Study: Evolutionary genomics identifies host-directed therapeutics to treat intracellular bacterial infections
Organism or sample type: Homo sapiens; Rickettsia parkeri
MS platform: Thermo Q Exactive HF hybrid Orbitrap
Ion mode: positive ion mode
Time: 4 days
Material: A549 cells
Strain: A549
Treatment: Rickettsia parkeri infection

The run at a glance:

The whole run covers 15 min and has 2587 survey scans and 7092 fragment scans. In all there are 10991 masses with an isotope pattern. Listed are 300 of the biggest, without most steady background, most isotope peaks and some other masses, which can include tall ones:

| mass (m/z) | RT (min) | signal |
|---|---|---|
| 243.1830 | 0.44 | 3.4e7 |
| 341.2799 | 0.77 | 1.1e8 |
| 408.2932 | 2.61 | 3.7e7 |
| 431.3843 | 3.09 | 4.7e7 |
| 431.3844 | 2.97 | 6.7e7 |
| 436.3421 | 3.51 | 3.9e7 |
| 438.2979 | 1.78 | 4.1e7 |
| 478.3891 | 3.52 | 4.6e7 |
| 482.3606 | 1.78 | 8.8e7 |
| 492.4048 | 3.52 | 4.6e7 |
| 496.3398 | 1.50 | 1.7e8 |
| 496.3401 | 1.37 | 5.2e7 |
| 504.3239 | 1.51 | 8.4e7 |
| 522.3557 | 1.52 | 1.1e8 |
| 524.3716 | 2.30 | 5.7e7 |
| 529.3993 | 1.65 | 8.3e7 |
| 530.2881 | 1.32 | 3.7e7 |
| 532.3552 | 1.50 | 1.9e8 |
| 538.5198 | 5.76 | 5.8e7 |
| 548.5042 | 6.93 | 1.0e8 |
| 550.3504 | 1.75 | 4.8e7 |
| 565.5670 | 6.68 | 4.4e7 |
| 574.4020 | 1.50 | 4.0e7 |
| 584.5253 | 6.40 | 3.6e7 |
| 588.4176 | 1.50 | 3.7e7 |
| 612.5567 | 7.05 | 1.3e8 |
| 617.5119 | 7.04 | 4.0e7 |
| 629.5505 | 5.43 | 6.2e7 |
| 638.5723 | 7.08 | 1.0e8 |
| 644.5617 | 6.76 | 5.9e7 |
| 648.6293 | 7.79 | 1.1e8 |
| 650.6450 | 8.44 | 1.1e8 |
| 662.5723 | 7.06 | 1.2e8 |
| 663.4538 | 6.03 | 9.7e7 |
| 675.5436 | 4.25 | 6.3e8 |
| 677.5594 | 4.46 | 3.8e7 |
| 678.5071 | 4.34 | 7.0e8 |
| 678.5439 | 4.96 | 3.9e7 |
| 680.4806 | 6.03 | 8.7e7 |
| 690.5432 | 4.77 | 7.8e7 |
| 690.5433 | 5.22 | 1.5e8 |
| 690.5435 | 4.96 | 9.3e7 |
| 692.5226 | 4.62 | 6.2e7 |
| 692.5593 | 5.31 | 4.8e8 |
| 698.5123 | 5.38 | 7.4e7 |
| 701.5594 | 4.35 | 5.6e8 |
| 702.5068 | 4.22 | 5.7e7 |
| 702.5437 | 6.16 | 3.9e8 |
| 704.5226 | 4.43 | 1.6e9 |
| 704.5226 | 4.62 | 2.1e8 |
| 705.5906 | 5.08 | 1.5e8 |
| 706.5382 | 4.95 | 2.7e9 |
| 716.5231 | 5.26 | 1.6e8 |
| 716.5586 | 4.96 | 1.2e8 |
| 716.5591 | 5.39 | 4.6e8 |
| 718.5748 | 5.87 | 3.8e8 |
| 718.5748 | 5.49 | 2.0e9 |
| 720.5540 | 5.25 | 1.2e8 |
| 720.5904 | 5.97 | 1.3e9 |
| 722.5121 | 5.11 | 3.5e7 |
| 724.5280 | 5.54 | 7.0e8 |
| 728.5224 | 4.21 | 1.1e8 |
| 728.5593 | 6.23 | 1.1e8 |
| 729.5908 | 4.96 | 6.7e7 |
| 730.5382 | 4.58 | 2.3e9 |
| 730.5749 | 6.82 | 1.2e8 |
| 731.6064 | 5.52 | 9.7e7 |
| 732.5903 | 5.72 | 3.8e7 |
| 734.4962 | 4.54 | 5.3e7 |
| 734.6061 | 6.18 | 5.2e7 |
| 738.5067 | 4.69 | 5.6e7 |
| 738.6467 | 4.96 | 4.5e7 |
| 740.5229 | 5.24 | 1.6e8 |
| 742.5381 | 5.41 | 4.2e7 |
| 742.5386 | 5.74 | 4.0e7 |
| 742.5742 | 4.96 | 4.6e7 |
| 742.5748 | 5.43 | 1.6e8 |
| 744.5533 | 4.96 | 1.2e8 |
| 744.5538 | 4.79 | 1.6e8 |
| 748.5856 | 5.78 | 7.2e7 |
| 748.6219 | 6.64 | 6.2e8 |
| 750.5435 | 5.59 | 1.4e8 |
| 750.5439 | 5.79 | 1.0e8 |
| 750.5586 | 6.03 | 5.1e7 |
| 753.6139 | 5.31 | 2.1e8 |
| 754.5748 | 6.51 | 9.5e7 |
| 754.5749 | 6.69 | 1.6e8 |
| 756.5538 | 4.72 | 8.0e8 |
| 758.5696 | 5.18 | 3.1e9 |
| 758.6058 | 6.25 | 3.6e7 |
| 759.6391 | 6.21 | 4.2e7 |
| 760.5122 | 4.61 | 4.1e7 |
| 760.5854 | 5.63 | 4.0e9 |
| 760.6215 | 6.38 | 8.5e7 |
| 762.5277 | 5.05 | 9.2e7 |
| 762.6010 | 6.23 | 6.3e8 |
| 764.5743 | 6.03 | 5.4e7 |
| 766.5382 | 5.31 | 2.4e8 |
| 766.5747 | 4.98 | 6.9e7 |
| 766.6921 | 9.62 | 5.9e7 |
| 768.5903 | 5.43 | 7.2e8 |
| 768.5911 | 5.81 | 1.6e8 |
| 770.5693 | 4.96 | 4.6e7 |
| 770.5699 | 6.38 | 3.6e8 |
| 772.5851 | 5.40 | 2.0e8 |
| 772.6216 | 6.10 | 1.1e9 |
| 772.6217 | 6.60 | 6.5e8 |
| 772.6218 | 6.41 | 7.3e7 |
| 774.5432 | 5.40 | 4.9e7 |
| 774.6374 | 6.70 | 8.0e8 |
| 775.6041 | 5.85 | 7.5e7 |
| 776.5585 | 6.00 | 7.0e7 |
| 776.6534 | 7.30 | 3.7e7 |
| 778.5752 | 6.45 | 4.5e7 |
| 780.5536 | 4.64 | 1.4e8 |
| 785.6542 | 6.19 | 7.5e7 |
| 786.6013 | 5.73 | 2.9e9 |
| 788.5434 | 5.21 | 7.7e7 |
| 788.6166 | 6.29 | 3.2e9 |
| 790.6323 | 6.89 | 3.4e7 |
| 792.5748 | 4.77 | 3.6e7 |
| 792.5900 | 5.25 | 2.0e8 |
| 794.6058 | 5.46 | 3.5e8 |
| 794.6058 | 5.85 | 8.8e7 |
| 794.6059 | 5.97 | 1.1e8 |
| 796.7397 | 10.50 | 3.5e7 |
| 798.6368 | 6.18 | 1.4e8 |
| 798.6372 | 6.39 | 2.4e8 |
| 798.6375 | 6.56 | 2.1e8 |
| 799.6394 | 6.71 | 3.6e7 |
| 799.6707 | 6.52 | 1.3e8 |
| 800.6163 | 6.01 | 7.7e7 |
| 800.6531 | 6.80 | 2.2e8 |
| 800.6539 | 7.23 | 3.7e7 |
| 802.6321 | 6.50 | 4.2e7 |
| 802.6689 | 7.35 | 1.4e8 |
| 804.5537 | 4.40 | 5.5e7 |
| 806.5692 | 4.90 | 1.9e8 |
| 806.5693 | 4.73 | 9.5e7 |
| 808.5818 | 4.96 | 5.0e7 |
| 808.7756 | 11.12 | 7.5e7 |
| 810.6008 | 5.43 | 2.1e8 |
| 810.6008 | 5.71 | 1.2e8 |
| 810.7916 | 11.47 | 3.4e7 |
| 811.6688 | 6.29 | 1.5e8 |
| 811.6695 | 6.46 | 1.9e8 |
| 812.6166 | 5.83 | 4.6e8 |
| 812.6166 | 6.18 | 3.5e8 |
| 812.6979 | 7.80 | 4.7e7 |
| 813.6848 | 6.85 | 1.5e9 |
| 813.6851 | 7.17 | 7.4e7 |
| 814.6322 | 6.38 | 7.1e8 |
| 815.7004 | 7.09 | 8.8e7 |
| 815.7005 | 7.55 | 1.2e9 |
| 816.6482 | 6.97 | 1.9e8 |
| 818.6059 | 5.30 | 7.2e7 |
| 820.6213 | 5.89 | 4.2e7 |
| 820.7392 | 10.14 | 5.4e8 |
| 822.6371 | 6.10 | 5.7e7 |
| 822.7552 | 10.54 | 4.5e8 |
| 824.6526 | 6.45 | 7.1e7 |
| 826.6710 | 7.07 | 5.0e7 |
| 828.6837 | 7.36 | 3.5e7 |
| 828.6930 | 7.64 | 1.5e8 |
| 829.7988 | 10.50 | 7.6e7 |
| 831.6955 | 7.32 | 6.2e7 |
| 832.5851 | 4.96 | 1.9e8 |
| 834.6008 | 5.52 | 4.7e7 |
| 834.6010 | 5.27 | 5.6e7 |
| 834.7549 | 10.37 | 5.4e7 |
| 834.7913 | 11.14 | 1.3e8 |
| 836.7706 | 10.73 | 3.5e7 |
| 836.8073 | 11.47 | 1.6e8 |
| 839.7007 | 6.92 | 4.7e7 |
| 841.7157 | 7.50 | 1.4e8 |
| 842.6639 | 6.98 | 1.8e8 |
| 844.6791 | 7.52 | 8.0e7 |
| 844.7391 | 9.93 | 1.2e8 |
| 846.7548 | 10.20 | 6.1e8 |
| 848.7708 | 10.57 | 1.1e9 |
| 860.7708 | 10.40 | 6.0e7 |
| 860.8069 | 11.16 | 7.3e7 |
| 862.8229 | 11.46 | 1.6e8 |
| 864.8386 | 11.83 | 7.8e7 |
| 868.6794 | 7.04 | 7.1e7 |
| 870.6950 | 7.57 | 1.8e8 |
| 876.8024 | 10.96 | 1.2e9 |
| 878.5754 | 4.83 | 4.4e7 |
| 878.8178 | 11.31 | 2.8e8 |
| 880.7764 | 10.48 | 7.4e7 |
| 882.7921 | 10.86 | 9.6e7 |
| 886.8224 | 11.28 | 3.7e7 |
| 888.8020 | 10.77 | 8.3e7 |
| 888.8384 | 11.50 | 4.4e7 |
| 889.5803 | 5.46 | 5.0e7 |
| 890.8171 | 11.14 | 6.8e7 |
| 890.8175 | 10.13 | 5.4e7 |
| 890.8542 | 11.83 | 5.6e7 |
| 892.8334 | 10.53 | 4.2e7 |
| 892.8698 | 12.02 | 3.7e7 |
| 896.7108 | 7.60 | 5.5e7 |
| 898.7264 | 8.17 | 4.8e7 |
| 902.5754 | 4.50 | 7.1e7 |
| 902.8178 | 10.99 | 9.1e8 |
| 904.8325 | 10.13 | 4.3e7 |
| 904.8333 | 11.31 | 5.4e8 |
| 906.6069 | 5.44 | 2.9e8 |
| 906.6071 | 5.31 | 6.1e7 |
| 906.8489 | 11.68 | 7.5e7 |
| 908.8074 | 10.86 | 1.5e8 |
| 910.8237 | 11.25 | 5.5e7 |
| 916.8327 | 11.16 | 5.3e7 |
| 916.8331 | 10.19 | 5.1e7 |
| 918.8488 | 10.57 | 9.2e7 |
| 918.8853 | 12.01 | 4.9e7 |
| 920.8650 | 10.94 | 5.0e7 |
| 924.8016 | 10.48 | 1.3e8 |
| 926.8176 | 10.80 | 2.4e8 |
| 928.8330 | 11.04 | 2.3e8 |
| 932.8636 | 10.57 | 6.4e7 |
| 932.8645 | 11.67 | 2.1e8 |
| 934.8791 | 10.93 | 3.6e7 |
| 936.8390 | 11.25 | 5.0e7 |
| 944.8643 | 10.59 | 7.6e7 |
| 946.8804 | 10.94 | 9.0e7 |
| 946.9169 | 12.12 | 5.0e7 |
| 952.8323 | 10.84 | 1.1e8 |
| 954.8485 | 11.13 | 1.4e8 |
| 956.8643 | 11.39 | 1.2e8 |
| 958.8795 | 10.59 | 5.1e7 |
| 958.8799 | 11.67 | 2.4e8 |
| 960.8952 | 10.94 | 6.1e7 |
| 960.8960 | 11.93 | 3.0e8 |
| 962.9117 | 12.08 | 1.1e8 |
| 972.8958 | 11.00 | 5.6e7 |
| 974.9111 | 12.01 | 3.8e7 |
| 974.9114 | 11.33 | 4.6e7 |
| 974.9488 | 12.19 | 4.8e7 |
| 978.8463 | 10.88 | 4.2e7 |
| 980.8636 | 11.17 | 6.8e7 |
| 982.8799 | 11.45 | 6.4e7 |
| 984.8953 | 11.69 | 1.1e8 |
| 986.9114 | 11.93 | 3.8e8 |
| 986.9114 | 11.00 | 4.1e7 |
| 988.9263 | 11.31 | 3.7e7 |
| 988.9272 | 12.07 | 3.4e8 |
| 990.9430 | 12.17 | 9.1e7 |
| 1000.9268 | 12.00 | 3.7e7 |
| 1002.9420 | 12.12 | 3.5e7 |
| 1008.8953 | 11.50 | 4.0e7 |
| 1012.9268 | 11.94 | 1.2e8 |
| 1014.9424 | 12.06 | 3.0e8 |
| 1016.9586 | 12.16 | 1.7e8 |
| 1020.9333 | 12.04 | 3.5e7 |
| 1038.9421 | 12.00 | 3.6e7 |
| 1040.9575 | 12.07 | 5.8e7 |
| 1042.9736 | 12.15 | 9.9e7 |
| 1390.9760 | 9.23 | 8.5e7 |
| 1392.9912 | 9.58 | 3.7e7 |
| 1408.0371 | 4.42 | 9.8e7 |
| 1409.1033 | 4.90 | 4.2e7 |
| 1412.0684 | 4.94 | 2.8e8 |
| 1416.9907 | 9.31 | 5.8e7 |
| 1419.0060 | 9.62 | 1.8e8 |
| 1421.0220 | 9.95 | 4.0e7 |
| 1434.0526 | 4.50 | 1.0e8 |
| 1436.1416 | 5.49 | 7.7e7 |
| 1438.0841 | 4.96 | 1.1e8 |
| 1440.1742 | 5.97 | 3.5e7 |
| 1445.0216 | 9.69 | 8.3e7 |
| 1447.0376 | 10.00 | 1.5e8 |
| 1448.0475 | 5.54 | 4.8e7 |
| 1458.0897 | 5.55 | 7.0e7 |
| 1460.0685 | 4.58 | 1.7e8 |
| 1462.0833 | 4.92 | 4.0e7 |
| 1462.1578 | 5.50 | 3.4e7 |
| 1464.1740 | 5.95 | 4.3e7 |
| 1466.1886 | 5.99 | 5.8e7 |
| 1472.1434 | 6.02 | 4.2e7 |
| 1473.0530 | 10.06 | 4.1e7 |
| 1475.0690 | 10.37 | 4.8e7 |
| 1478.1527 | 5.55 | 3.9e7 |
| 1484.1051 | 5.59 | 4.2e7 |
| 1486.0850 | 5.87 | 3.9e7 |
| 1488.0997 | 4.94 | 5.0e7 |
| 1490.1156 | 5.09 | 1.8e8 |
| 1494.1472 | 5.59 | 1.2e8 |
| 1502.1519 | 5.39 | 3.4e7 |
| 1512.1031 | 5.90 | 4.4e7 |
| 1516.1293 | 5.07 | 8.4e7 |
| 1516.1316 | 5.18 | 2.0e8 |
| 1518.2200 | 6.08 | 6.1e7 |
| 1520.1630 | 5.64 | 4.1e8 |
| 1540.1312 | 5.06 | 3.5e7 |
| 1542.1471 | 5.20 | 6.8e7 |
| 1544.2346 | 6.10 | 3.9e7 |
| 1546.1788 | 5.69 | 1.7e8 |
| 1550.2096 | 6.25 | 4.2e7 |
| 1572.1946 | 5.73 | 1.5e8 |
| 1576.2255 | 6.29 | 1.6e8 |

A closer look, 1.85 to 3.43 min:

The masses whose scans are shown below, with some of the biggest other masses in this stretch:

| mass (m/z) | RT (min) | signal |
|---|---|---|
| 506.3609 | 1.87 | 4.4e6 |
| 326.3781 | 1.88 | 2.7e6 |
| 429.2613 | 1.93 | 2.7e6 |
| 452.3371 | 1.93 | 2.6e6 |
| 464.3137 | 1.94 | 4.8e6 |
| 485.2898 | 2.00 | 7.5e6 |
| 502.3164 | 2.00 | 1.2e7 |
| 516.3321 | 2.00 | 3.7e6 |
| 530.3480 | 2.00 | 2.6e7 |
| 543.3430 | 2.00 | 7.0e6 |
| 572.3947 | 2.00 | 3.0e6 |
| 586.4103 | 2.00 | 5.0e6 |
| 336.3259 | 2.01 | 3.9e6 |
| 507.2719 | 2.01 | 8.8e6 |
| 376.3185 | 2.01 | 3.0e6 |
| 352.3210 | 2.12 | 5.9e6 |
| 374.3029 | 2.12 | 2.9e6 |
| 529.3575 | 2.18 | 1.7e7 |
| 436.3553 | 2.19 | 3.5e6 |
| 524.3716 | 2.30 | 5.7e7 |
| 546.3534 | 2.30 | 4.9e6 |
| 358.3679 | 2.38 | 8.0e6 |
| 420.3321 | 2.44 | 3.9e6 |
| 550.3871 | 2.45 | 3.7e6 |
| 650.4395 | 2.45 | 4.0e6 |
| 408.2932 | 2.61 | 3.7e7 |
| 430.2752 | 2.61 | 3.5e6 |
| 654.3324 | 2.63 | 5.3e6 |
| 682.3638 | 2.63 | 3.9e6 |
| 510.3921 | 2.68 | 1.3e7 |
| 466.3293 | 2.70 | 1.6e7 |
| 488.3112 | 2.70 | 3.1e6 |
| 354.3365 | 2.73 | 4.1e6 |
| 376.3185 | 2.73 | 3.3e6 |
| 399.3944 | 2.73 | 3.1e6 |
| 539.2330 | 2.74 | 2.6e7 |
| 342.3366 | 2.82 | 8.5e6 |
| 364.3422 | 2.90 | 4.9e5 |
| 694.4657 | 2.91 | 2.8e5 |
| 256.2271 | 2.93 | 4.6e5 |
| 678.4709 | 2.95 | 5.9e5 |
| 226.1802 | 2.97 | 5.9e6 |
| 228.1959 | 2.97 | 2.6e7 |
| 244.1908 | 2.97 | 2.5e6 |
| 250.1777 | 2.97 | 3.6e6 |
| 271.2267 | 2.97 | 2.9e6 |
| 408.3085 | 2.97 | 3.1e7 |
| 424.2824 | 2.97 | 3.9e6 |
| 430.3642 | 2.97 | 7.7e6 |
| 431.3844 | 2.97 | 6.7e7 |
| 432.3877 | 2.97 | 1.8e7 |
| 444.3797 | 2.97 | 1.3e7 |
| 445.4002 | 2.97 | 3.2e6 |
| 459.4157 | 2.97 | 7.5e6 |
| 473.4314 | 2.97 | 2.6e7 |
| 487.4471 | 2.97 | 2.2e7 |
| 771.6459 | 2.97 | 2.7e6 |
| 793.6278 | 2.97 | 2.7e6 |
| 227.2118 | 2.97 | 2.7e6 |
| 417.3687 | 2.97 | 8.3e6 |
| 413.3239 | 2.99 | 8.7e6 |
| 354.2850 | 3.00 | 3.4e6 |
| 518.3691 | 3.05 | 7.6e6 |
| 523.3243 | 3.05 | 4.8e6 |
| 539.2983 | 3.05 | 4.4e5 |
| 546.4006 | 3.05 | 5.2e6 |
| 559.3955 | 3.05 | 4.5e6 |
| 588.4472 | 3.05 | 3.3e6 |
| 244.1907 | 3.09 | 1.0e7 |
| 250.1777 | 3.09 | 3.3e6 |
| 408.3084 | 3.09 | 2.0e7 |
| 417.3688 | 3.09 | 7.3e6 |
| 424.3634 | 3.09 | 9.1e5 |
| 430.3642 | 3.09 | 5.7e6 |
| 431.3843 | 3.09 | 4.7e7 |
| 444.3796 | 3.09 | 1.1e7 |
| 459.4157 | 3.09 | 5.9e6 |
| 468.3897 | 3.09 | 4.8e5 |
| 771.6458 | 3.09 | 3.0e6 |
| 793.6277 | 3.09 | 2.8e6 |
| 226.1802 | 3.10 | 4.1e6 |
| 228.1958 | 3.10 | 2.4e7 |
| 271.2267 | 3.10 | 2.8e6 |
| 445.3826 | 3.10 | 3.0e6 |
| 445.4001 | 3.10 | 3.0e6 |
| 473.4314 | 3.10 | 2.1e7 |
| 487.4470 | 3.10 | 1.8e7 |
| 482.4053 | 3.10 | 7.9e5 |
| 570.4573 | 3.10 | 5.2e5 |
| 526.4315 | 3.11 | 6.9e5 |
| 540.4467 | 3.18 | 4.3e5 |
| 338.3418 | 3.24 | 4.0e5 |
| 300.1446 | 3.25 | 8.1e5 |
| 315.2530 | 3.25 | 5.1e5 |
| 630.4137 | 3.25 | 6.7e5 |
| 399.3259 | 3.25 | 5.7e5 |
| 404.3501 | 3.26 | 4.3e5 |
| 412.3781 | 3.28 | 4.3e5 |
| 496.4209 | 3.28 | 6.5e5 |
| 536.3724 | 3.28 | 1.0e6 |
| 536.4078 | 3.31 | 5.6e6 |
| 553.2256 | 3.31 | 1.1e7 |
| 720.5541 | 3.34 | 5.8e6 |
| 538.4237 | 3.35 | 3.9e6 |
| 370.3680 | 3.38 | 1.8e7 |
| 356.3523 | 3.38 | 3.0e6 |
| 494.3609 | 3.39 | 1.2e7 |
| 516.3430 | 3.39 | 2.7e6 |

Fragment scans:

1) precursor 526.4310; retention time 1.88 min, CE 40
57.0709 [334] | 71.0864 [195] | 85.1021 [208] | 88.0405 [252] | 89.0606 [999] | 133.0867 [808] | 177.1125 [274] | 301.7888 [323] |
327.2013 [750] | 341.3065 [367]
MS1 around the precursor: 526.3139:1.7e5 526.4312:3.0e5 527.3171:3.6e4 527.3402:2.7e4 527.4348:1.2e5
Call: Best ion formula, uncertain: C27H60NO8+.
Peak formulas, by exact mass: 85.1021 = C6H13+ | 71.0864 = C5H11+ | 57.0709 = C4H9+

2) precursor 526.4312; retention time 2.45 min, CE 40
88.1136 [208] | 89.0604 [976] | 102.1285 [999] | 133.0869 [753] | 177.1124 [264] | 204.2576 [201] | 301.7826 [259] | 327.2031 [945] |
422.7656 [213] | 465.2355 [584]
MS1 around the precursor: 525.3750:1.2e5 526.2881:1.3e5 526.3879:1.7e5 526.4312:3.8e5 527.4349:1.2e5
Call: Ion formula C27H60NO8+; adduct and structure open. This scan alone may not settle the call.
Peak formulas, by exact mass: 327.2031 = C14H31O8+

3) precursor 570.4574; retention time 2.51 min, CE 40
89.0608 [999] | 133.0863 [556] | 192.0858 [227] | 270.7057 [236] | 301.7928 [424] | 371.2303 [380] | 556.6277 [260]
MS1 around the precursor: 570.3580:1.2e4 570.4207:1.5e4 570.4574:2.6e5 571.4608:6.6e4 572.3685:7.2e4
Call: Likely formula C29H60O9 ([M+NH4]+, ion C29H64NO9+). Class: Organooxygen compounds. This scan alone may not settle the call.
Candidates for C29H60O9 [M+NH4]+, with the chance of each: CCCCCCCCCCCC(C)OCCOCCOCCOCCOCCOCCOCCOCCO: 23% | CCCCCCCCCCCCCOCCOCCOCCOCCOCCOCCOCCOCCO: 13% | CCCCCCCCCCC(CC)OCCOCCOCCOCCOCCOCCOCCOCCO (in silico): 3% | CCCCCCC(CCCCCC)OCCOCCOCCOCCOCCOCCOCCOCCO (in silico): 3% | not listed: 58%
Peak formulas, by exact mass: 371.2303 = C16H35O9+ | 133.0863 = C6H13O3+ | 89.0608 = C4H9O2+

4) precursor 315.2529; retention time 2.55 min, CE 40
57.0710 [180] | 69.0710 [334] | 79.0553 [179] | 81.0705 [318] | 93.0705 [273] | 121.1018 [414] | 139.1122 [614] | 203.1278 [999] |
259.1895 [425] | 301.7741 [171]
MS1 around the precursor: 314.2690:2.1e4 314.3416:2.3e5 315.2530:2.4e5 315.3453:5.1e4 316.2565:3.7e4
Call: [M+H]+ of C18H34O4, probably Dibutyl sebacate, CCCCOC(=O)CCCCCCCCC(=O)OCCCC. Class: Fatty Acyls.
Candidates for C18H34O4 [M+H]+, with the chance of each: Dibutyl sebacate, CCCCOC(=O)CCCCCCCCC(=O)OCCCC: 87% | not listed: 13%
Peak formulas, by exact mass: 139.1122 = C9H15O+ | 121.1018 = C9H13+ | 93.0705 = C7H9+ | 81.0705 = C6H9+ | 79.0553 = C6H7+ | 69.0710 = C5H9+ | 57.0710 = C4H9+ from *CCCC

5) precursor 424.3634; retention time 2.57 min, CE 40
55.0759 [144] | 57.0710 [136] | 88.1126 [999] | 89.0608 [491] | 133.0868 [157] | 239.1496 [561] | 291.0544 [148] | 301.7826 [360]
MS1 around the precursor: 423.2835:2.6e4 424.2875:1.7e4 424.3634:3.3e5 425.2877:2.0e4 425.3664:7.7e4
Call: Best ion formula, uncertain: C22H50NO6+. Class: Organooxygen compounds.
Peak formulas, by exact mass: 239.1496 = C10H23O6+ | 57.0710 = C4H9+

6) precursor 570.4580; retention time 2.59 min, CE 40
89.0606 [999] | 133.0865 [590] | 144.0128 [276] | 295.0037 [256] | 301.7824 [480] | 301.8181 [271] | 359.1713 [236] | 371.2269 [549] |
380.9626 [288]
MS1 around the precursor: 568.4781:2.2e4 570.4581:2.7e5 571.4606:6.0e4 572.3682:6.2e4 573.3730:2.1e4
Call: Best ion formula, uncertain: C29H64NO9+.

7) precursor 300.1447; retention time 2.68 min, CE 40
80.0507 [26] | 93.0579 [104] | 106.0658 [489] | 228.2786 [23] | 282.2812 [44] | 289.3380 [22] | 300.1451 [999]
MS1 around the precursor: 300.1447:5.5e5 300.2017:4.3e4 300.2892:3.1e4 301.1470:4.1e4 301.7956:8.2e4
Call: Candidate ion formulas, none certain: C14H22NO6+, score 0.27. By mass alone: 106.0658 C7H8N+.

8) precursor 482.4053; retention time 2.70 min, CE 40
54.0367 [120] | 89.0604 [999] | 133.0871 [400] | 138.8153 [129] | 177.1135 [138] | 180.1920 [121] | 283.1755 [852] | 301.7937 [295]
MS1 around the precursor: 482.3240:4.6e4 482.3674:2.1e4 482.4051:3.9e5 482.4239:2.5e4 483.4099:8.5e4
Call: Likely formula C25H52O7 ([M+NH4]+, ion C25H56NO7+). This scan alone may not settle the call.
Candidates for C25H52O7 [M+NH4]+, with the chance of each: CCCCCCCCCCCCCOCCOCCOCCOCCOCCOCCO: 23% | CCCCCCCCCCCC(C)OCCOCCOCCOCCOCCOCCO (in silico): 5% | not listed: 72%

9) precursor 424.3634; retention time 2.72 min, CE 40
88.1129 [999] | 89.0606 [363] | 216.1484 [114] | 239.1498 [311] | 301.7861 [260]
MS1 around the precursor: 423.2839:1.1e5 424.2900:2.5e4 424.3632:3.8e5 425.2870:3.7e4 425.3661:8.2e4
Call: Best ion formula, uncertain: C22H50NO6+. Class: Organooxygen compounds.
Peak formulas, by exact mass: 239.1498 = C10H23O6+

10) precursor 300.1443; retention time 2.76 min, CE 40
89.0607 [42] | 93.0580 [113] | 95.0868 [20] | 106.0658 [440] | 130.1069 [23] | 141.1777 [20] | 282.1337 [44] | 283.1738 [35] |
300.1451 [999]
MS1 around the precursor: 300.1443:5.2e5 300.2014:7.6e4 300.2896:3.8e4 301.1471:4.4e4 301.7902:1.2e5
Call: Candidate ion formulas, none certain: C14H22NO6+, score 0.93. If right, neutral C14H21NO6, [M+H]+. If C14H22NO6+: assigned product ions: 106.0658 C7H8N+, 95.0868 C7H11+, 89.0607 C4H9O2+.

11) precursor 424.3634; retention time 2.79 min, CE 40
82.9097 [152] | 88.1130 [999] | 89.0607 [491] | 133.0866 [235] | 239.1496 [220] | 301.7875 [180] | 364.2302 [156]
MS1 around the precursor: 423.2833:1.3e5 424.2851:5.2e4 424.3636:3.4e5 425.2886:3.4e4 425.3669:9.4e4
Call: Ion formula C22H50NO6+; adduct and structure open. Class: Organooxygen compounds.
Peak formulas, by exact mass: 239.1496 = C10H23O6+

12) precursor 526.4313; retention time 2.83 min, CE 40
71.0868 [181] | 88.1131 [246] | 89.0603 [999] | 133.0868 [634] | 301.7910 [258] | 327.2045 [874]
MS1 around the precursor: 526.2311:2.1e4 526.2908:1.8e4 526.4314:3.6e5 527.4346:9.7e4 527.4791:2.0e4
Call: Ion formula C27H60NO8+; adduct and structure open. Class: Organooxygen compounds.
Peak formulas, by exact mass: 327.2045 = C14H31O8+ | 71.0868 = C5H11+

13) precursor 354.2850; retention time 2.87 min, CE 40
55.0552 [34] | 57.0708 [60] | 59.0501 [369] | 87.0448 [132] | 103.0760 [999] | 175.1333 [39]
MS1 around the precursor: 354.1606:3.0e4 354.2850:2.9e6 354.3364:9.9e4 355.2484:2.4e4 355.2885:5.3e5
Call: Likely formula C17H36O6 ([M+NH4]+, ion C17H40NO6+). Class: Organooxygen compounds.
Candidates for C17H36O6 [M+NH4]+, with the chance of each: CCCCOCCOCCOCOCCOCCOCCCC: 38% | not listed: 62%
Peak formulas, by exact mass: 103.0760 = C5H11O2+ | 87.0448 = C4H7O2+ | 59.0501 = C3H7O+ | 57.0708 = C4H9+

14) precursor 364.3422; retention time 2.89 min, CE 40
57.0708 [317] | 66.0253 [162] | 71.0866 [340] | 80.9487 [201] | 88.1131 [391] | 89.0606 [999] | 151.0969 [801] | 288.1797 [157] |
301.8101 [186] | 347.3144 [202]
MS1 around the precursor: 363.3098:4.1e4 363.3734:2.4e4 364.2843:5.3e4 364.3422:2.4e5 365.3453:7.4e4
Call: Ion formula C20H46NO4+; adduct and structure open.
Peak formulas, by exact mass: 151.0969 = C6H15O4+ | 71.0866 = C5H11+ | 57.0708 = C4H9+

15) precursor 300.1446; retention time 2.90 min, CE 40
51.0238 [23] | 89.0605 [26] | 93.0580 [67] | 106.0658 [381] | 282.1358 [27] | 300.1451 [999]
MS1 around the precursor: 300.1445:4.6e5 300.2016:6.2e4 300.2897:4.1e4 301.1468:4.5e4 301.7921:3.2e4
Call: C14H22NO6+ fits the precursor's mass; [M+H]+ of C14H21NO6. Structure not assigned.
Peak formulas, by exact mass: 300.1451 = precursor | 282.1358 = C14H20NO5+ loss of H2O | 106.0658 = C7H8N+ | 93.0580 = C6H7N+• | 89.0605 = C4H9O2+ | 51.0238 = C4H3+

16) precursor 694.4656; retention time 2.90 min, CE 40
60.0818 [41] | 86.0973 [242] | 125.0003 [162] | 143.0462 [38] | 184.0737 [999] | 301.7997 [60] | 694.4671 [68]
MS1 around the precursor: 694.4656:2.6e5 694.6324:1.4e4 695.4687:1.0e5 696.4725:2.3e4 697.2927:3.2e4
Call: Lipid PC 27:1;O2 (C35H69NO10P, [M]+); chains and positions are not fixed.
Peak formulas, by exact mass: 694.4671 = precursor | 184.0737 = C5H15NO4P+ | 125.0003 = C2H6O4P+ | 86.0973 = C5H12N+ | 60.0818 = C3H10N+

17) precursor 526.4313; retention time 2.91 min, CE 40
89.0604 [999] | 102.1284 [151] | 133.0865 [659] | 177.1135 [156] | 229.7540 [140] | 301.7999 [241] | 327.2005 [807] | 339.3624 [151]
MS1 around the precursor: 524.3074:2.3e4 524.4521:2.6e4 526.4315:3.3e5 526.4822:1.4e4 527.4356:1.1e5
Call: Likely formula C27H56O8 ([M+NH4]+, ion C27H60NO8+). Class: Organooxygen compounds.
Candidates for C27H56O8 [M+NH4]+, with the chance of each: CCCCCCCCCCCCCOCCOCCOCCOCCOCCOCCOCCO: 19% | CCCCCCCCCCCC(C)OCCOCCOCCOCCOCCOCCOCCO (in silico): 10% | not listed: 71%

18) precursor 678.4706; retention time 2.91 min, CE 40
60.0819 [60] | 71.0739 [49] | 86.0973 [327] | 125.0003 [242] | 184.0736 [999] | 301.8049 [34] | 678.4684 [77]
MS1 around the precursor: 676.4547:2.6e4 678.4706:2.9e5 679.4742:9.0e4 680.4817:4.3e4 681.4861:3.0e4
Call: Ion formula C35H69NO9P+; adduct and structure open. Class: Glycerophospholipids.
Peak formulas, by exact mass: 678.4684 = precursor | 184.0736 = C5H15NO4P+ | 125.0003 = C2H6O4P+ | 86.0973 = C5H12N+ | 60.0819 = C3H10N+

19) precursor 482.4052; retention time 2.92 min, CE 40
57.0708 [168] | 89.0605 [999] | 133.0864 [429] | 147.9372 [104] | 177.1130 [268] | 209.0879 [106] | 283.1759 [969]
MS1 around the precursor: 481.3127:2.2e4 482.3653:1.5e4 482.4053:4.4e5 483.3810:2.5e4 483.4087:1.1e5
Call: Likely formula C25H52O7 ([M+NH4]+, ion C25H56NO7+).
Candidates for C25H52O7 [M+NH4]+, with the chance of each: CCCCCCCCCCCCCOCCOCCOCCOCCOCCOCCO: 28% | CCCCCCCCCCCC(C)OCCOCCOCCOCCOCCOCCO (in silico): 6% | not listed: 66%
Peak formulas, by exact mass: 57.0708 = C4H9+

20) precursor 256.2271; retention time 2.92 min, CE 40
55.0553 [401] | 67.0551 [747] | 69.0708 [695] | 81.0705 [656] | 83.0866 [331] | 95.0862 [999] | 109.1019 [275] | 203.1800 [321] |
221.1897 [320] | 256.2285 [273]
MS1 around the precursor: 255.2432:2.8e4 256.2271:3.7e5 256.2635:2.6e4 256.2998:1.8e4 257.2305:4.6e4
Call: Likely formula C15H26O2 ([M+NH4]+, ion C15H30NO2+).
Peak formulas, by exact mass: 256.2285 = precursor | 203.1800 = C15H23+ loss of 2 H2O + NH3 | 109.1019 = C8H13+ | 95.0862 = C7H11+ | 83.0866 = C6H11+ | 81.0705 = C6H9+ | 69.0708 = C5H9+ | 67.0551 = C5H7+ | 55.0553 = C4H7+

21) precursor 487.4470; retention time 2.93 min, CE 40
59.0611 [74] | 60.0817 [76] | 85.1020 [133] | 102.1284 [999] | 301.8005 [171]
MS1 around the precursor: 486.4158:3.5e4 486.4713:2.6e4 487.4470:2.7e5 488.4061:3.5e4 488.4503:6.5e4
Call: Level 4: C28H59N2O4+.
Peak formulas, by exact mass: 102.1284 = C6H16N+ | 85.1020 = C6H13+ | 60.0817 = C3H10N+ | 59.0611 = C2H7N2+

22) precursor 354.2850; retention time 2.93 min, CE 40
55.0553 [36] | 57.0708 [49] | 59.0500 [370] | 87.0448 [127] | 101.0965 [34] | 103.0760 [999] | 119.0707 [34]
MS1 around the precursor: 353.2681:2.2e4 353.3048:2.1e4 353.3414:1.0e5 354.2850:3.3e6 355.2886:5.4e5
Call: Likely formula C17H36O6 ([M+NH4]+, ion C17H40NO6+). Class: Organooxygen compounds.
Candidates for C17H36O6 [M+NH4]+, with the chance of each: CCCCOCCOCCOCOCCOCCOCCCC: 38% | not listed: 62%
Peak formulas, by exact mass: 103.0760 = C5H11O2+ | 87.0448 = C4H7O2+ | 59.0500 = C3H7O+ | 57.0708 = C4H9+

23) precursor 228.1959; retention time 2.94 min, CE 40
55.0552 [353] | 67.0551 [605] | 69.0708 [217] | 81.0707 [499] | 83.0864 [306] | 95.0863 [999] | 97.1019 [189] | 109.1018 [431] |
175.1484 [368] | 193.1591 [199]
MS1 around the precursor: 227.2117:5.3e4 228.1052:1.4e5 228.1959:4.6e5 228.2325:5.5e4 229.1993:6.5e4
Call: Ion formula C13H26NO2+; adduct and structure open.
Peak formulas, by exact mass: 193.1591 = C13H21O+ loss of H2O + NH3 | 175.1484 = C13H19+ loss of 2 H2O + NH3 | 109.1018 = C8H13+ | 97.1019 = C7H13+ | 95.0863 = C7H11+ | 83.0864 = C6H11+ | 81.0707 = C6H9+ | 69.0708 = C5H9+ | 67.0551 = C5H7+ | 55.0552 = C4H7+

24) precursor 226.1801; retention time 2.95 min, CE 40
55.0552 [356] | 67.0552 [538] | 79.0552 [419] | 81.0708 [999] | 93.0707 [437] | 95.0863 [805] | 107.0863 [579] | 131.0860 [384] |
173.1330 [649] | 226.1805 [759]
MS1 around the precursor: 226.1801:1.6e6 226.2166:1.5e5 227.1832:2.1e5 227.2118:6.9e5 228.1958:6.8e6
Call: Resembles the [M+H-H2O]+ spectrum of Brassylic acid (O=C(O)CCCCCCCCCCCC(=O)O, m/z 227.1642); the precursor differs by +HN -O. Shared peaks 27, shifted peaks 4. That gives C13H24NO2+. The formula is firmer than the structure.
Peak formulas, by exact mass: 226.1805 = precursor | 173.1330 = C13H17+ loss of 2 H2O + NH3 | 131.0860 = C10H11+ | 107.0863 = C8H11+ | 95.0863 = C7H11+ | 93.0707 = C7H9+ | 81.0708 = C6H9+ | 79.0552 = C6H7+

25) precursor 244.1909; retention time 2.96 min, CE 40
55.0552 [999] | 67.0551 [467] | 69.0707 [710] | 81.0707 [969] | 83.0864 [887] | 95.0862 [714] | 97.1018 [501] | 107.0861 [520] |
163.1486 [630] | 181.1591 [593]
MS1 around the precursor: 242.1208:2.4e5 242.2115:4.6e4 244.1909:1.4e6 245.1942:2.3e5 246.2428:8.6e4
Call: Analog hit: Brassylic acid | O=C(O)CCCCCCCCCCCC(=O)O | [M+H]+ | delta -0.9840 | +HN -O. 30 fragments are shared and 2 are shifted. Formula C13H25NO3, [M+H]+. Probably O replaced by NH (such as acid to amide); the site is not known. The link is tentative.
Peak formulas, by exact mass: 181.1591 = C12H21O+ loss of CH5NO2 | 163.1486 = C12H19+ | 107.0861 = C8H11+ | 97.1018 = C7H13+ | 95.0862 = C7H11+ | 83.0864 = C6H11+ | 81.0707 = C6H9+ | 69.0707 = C5H9+ | 67.0551 = C5H7+ | 55.0552 = C4H7+

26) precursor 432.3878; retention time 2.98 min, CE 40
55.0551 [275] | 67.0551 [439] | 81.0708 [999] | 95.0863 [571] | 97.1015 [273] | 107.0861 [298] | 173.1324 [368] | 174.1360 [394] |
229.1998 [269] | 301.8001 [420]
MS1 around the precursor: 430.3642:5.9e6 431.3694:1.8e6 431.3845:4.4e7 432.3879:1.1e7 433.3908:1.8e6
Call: By mass alone: 174.1360 C6H16N5O+, 107.0861 C8H11+, 97.1015 C7H13+, 95.0863 C7H11+, 81.0708 C6H9+, 67.0551 C5H7+, 55.0551 C4H7+.

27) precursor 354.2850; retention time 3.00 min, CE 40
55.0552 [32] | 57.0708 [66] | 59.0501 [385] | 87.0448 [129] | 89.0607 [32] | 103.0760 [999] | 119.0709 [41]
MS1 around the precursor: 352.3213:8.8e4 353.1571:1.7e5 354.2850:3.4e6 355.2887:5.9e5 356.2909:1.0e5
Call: Likely formula C17H36O6 ([M+NH4]+, ion C17H40NO6+). Class: Organooxygen compounds.
Candidates for C17H36O6 [M+NH4]+, with the chance of each: CCCCOCCOCCOCOCCOCCOCCCC: 38% | not listed: 62%
Peak formulas, by exact mass: 119.0709 = C5H11O3+ | 103.0760 = C5H11O2+ | 87.0448 = C4H7O2+ | 59.0501 = C3H7O+ | 57.0708 = C4H9+

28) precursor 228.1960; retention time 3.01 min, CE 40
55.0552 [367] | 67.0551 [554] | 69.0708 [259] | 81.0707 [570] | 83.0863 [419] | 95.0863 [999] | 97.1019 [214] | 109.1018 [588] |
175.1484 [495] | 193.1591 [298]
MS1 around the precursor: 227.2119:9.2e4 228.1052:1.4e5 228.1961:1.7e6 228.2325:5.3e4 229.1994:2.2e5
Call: Best ion formula, uncertain: C13H26NO2+. Class: Fatty Acyls.
Peak formulas, by exact mass: 193.1591 = C13H21O+ loss of H2O + NH3 | 175.1484 = C13H19+ loss of 2 H2O + NH3 | 109.1018 = C8H13+ | 97.1019 = C7H13+ | 95.0863 = C7H11+ | 83.0863 = C6H11+ | 81.0707 = C6H9+ | 69.0708 = C5H9+ | 67.0551 = C5H7+ | 55.0552 = C4H7+

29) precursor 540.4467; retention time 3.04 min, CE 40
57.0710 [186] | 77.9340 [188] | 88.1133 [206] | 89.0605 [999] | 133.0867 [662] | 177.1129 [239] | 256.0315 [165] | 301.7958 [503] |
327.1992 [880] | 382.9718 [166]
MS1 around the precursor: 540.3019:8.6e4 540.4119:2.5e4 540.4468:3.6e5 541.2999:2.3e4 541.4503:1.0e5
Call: Ion formula C28H62NO8+; adduct and structure open. Class: Organooxygen compounds.
Peak formulas, by exact mass: 57.0710 = C4H9+

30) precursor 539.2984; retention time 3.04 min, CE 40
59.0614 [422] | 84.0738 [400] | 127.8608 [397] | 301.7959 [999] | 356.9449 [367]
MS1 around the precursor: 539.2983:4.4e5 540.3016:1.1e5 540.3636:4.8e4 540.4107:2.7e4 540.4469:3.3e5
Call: Ion formula C27H48KO8+; adduct and structure open. Another ion of the same compound would help confirm this. Some main peaks are unassigned, so the spectrum may be mixed.

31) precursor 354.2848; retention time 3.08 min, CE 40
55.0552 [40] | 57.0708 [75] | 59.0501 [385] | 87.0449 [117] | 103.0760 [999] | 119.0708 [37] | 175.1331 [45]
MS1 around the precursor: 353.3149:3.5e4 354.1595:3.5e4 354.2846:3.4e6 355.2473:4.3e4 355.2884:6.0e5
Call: Likely formula C17H36O6 ([M+NH4]+, ion C17H40NO6+). Class: Organooxygen compounds.
Candidates for C17H36O6 [M+NH4]+, with the chance of each: CCCCOCCOCCOCOCCOCCOCCCC: 38% | not listed: 62%
Peak formulas, by exact mass: 175.1331 = C9H19O3+ | 103.0760 = C5H11O2+ | 87.0449 = C4H7O2+ | 59.0501 = C3H7O+ | 57.0708 = C4H9+ | 55.0552 = C4H7+

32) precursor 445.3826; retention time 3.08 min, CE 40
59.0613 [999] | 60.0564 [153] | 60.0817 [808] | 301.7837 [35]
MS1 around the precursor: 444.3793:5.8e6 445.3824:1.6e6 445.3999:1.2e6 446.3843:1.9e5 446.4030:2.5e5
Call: By mass alone: 60.0817 C3H10N+, 59.0613 C2H7N2+.

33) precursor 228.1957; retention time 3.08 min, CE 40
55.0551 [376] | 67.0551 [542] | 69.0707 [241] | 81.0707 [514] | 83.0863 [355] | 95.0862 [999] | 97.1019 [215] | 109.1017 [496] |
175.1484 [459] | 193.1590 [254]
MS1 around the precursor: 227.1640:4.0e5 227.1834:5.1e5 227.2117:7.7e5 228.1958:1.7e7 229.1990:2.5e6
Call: Ion formula C13H26NO2+; adduct and structure open.
Peak formulas, by exact mass: 193.1590 = C13H21O+ loss of H2O + NH3 | 175.1484 = C13H19+ loss of 2 H2O + NH3 | 109.1017 = C8H13+ | 97.1019 = C7H13+ | 95.0862 = C7H11+ | 83.0863 = C6H11+ | 81.0707 = C6H9+ | 69.0707 = C5H9+ | 67.0551 = C5H7+ | 55.0551 = C4H7+

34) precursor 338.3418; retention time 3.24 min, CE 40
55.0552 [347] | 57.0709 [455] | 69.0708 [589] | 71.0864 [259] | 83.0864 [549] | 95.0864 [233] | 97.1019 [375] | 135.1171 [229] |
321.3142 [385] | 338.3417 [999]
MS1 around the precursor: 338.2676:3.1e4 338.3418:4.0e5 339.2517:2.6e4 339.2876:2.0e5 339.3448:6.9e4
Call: By mass alone: 97.1019 C7H13+, 95.0864 C7H11+, 83.0864 C6H11+, 71.0864 C5H11+, 69.0708 C5H9+, 55.0552 C4H7+.

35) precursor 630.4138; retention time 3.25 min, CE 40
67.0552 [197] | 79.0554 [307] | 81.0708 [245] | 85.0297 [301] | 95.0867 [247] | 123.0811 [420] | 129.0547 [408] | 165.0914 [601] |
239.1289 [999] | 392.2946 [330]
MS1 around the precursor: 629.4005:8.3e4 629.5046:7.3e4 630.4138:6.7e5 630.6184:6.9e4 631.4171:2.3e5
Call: By mass alone: 123.0811 C8H11O+, 95.0867 C7H11+, 81.0708 C6H9+, 67.0552 C5H7+.

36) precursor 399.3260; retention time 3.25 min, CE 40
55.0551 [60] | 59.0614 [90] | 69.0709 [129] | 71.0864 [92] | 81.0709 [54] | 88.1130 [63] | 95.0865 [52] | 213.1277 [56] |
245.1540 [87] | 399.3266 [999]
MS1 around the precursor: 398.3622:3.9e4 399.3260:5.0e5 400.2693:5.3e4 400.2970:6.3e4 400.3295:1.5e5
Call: Ion formula C27H43O2+; adduct and structure open. This scan alone may not settle the call.
Candidates for C27H42O2 [M+H]+, with the chance of each: CC(C)CCCC(C)C1CC=C2C3=C(CCC21C)C1(C)CCC(O)CC1CC3=O: 11% | Cholest-4-ene-3,6-dione, (8x,9x,14x)-, CC(C)CCCC(C)C1CCC2C3CC(=O)C4=CC(=O)CCC4(C)C3CCC12C: 4% | not listed: 85%
Peak formulas, by exact mass: 399.3266 = precursor | 95.0865 = C7H11+ | 81.0709 = C6H9+ | 71.0864 = C5H11+ | 69.0709 = C5H9+ | 55.0551 = C4H7+

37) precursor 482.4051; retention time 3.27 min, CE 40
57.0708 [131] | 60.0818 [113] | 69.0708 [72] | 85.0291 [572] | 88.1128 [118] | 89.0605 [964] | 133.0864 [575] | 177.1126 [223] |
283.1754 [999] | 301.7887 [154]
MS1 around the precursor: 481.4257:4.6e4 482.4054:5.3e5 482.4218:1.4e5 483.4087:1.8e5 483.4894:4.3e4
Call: Likely formula C25H52O7 ([M+NH4]+, ion C25H56NO7+). Class: Organooxygen compounds.
Candidates for C25H52O7 [M+NH4]+, with the chance of each: CCCCCCCCCCCCCOCCOCCOCCOCCOCCOCCO: 28% | CCCCCCCCCCCC(C)OCCOCCOCCOCCOCCOCCO (in silico): 6% | not listed: 66%
Peak formulas, by exact mass: 85.0291 = C4H5O2+ | 69.0708 = C5H9+ | 57.0708 = C4H9+

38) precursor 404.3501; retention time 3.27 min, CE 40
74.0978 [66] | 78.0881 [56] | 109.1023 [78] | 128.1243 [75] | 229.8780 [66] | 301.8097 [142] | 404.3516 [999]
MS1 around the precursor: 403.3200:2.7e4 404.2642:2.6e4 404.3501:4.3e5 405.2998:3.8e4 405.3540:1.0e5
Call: Ion formula C24H47NNaO2+; adduct and structure open. Another ion of the same compound would help confirm this.

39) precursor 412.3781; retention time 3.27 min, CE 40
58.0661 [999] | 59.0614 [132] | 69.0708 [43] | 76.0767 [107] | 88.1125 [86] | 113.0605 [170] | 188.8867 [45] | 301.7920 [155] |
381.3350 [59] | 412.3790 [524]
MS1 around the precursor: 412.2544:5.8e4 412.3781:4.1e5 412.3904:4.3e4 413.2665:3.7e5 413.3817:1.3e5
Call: Candidate ion formulas, none certain: C25H50NO3+, score 0.82. If right, neutral C25H49NO3, [M+H]+. If C25H50NO3+: assigned product ions: 113.0605 C6H9O2+, 88.1125 C5H14N+, 76.0767 C3H10NO+, 69.0708 C5H9+, 58.0661 C3H8N+.

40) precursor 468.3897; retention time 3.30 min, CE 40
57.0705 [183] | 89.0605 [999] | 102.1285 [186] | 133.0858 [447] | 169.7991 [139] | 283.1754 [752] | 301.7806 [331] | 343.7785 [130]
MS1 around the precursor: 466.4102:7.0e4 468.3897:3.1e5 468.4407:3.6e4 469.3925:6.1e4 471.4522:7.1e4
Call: Best ion formula, uncertain: C24H54NO7+. This scan alone may not settle the call.
Candidates for C24H50O7 [M+NH4]+, with the chance of each: Hexaethylene glycol monododecyl ether, CCCCCCCCCCCCOCCOCCOCCOCCOCCOCCO: 27% | not listed: 73%
Peak formulas, by exact mass: 57.0705 = C4H9+

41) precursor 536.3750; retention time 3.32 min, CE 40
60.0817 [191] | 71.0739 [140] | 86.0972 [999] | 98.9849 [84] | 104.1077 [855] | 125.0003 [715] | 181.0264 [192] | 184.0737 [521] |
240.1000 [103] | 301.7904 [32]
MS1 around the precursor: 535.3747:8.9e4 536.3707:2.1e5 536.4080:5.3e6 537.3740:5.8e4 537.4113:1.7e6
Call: By mass alone: 104.1077 C5H14NO+, 86.0972 C5H12N+, 60.0817 C3H10N+. Often a marker: 104.1077 (choline); isomers are possible. The spectrum may be mixed.

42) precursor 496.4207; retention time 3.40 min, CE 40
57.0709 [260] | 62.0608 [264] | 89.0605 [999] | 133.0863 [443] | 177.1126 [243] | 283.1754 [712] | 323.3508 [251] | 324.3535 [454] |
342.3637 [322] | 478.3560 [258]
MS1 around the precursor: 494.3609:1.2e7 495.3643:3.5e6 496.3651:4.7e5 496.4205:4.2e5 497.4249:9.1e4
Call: Best ion formula, uncertain: C26H58NO7+. The spectrum may be mixed.
Peak formulas, by exact mass: 57.0709 = C4H9+

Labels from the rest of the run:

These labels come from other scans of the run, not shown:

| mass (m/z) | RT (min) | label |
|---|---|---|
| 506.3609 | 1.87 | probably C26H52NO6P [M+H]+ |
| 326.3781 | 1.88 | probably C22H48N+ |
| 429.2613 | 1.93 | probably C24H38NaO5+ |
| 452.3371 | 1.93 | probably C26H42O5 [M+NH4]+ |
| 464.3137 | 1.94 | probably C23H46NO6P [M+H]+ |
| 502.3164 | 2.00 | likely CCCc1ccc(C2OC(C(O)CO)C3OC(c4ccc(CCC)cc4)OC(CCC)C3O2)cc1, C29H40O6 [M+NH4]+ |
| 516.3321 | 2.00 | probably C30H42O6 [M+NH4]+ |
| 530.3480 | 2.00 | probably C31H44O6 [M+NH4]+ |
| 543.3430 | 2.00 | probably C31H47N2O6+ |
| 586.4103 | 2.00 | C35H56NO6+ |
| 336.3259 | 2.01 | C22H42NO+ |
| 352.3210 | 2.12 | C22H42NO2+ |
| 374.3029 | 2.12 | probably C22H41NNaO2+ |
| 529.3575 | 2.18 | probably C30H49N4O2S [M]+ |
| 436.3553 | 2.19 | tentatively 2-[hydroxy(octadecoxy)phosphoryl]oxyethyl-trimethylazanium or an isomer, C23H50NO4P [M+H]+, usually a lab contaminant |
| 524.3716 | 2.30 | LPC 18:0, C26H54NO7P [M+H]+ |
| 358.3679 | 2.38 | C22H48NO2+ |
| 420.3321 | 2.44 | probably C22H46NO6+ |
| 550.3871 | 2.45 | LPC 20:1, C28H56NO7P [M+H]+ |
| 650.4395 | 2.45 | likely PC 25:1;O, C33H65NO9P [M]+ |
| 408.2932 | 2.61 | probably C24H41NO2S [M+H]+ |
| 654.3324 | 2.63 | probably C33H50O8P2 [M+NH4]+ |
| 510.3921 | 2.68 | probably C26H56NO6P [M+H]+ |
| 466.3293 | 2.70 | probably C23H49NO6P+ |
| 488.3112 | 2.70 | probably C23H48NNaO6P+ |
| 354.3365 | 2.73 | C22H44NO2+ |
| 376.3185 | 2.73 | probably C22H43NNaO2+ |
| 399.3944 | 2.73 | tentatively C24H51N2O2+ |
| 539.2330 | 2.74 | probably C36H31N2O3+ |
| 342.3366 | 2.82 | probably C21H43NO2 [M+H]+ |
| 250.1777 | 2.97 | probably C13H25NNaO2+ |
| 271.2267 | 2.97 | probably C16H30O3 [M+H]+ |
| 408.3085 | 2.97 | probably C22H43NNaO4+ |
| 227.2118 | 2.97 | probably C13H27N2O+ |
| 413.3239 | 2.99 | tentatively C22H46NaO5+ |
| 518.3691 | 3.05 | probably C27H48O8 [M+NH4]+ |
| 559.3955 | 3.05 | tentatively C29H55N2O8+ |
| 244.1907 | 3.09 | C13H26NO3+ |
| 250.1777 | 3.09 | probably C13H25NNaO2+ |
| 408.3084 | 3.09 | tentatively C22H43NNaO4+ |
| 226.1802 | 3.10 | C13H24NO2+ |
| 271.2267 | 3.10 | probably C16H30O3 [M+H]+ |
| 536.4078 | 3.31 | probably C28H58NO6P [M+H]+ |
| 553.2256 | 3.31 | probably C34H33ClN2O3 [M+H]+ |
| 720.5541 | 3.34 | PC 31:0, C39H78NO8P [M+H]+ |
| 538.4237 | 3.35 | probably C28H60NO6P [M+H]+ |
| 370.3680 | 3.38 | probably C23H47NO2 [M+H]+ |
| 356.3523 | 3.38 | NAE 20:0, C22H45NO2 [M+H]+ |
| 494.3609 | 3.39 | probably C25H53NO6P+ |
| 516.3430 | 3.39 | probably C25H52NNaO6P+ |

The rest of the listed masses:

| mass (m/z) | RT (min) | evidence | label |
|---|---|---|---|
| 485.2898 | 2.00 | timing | probably [M+H]+ of the molecule that gives 502.3164 (C29H40O6) |
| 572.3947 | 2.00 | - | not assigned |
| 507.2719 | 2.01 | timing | probably [M+Na]+ of the molecule that gives 502.3164 (C29H40O6) |
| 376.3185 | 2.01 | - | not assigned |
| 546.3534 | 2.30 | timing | probably [M+Na]+ of the molecule that gives 524.3716 (LPC 18:0) |
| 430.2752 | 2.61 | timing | probably [M+Na]+ of the molecule that gives 408.2932 (C24H41NO2S) |
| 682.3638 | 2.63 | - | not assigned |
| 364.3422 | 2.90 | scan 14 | C20H46NO4+ |
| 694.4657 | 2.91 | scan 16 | PC 27:1;O2, C35H69NO10P [M]+ |
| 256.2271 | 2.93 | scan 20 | probably C15H26O2 [M+NH4]+ |
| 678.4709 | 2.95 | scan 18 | C35H69NO9P+ |
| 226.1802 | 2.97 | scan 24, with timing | probably [M+H-H2O]+ of the molecule that gives 244.1908 (C13H25NO3) |
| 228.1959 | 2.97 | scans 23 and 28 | C13H26NO2+ |
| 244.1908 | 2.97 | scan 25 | probably C13H25NO3 [M+H]+ |
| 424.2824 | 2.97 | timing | probably [M+K]+ of the molecule that gives 408.3085 (C22H43NO4) |
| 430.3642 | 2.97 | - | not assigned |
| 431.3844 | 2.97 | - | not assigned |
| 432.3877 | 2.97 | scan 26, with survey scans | probably an isotope peak of 431.3844 |
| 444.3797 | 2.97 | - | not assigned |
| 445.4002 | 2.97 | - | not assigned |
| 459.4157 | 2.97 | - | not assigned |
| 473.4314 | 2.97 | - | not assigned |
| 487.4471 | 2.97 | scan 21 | C28H59N2O4+ |
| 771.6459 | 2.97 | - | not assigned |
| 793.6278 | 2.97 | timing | probably [2M+Na]+ of the molecule that gives 408.3085 (C22H43NO4) |
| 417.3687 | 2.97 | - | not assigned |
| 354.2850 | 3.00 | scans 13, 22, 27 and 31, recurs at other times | probably C17H36O6 [M+NH4]+ (perhaps background, or a peak's tail) |
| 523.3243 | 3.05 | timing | probably [M+Na]+ of the molecule that gives 518.3691 (C27H48O8) |
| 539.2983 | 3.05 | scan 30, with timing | probably [M+K]+ of the molecule that gives 518.3691 (C27H48O8) |
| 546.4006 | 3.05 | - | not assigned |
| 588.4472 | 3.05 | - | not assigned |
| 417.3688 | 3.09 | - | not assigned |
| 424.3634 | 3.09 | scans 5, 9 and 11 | tentatively C22H50NO6+ |
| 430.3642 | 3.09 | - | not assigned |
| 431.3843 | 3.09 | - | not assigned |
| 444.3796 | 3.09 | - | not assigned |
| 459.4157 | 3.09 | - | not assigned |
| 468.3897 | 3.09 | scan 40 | tentatively C24H54NO7+ |
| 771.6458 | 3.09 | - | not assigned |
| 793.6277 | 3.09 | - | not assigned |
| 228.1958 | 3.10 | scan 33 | C13H26NO2+ |
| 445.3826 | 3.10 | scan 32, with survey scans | probably an isotope peak of 444.3796 |
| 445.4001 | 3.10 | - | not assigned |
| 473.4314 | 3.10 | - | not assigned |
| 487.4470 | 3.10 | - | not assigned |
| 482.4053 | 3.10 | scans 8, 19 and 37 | probably C25H52O7 [M+NH4]+ |
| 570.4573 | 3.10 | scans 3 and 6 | probably C29H60O9 [M+NH4]+ |
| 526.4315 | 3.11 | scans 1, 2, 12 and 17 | probably C27H56O8 [M+NH4]+ |
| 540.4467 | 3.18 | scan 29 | C28H62NO8+ |
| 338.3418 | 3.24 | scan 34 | not assigned |
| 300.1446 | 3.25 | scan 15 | probably C14H21NO6 [M+H]+ |
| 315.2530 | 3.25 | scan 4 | likely Dibutyl sebacate, C18H34O4 [M+H]+, usually a lab contaminant |
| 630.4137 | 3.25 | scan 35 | not assigned |
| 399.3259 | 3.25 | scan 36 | probably C27H43O2+ |
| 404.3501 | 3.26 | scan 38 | probably C24H47NNaO2+ |
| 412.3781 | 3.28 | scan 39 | not assigned |
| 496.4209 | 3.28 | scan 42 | tentatively C26H58NO7+ (the spectrum may be mixed) |
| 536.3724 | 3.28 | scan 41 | not assigned |

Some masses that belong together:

- At 2.00 min, 3 masses probably come from one molecule, likely CCCc1ccc(C2OC(C(O)CO)C3OC(c4ccc(CCC)cc4)OC(CCC)C3O2)cc1 (C29H40O6): 502.3164 [M+NH4]+, 485.2898 [M+H]+ and 507.2719 [M+Na]+.
- At 2.30 min, 2 masses probably come from one molecule, LPC 18:0 (C26H54NO7P): 524.3716 [M+H]+ and 546.3534 [M+Na]+.
- At 2.61 min, 2 masses probably come from one molecule, C24H41NO2S: 408.2932 [M+H]+ and 430.2752 [M+Na]+.
- At 2.97 min, 2 masses probably come from one molecule, C13H25NO3: 244.1908 [M+H]+ and 226.1802 [M+H-H2O]+.
- At 2.97 min, 3 masses probably come from one molecule, C22H43NO4: 408.3085 [M+Na]+, 424.2824 [M+K]+ and 793.6278 [2M+Na]+.
- At 3.05 min, 3 masses probably come from one molecule, C27H48O8: 518.3691 [M+NH4]+, 523.3243 [M+Na]+ and 539.2983 [M+K]+.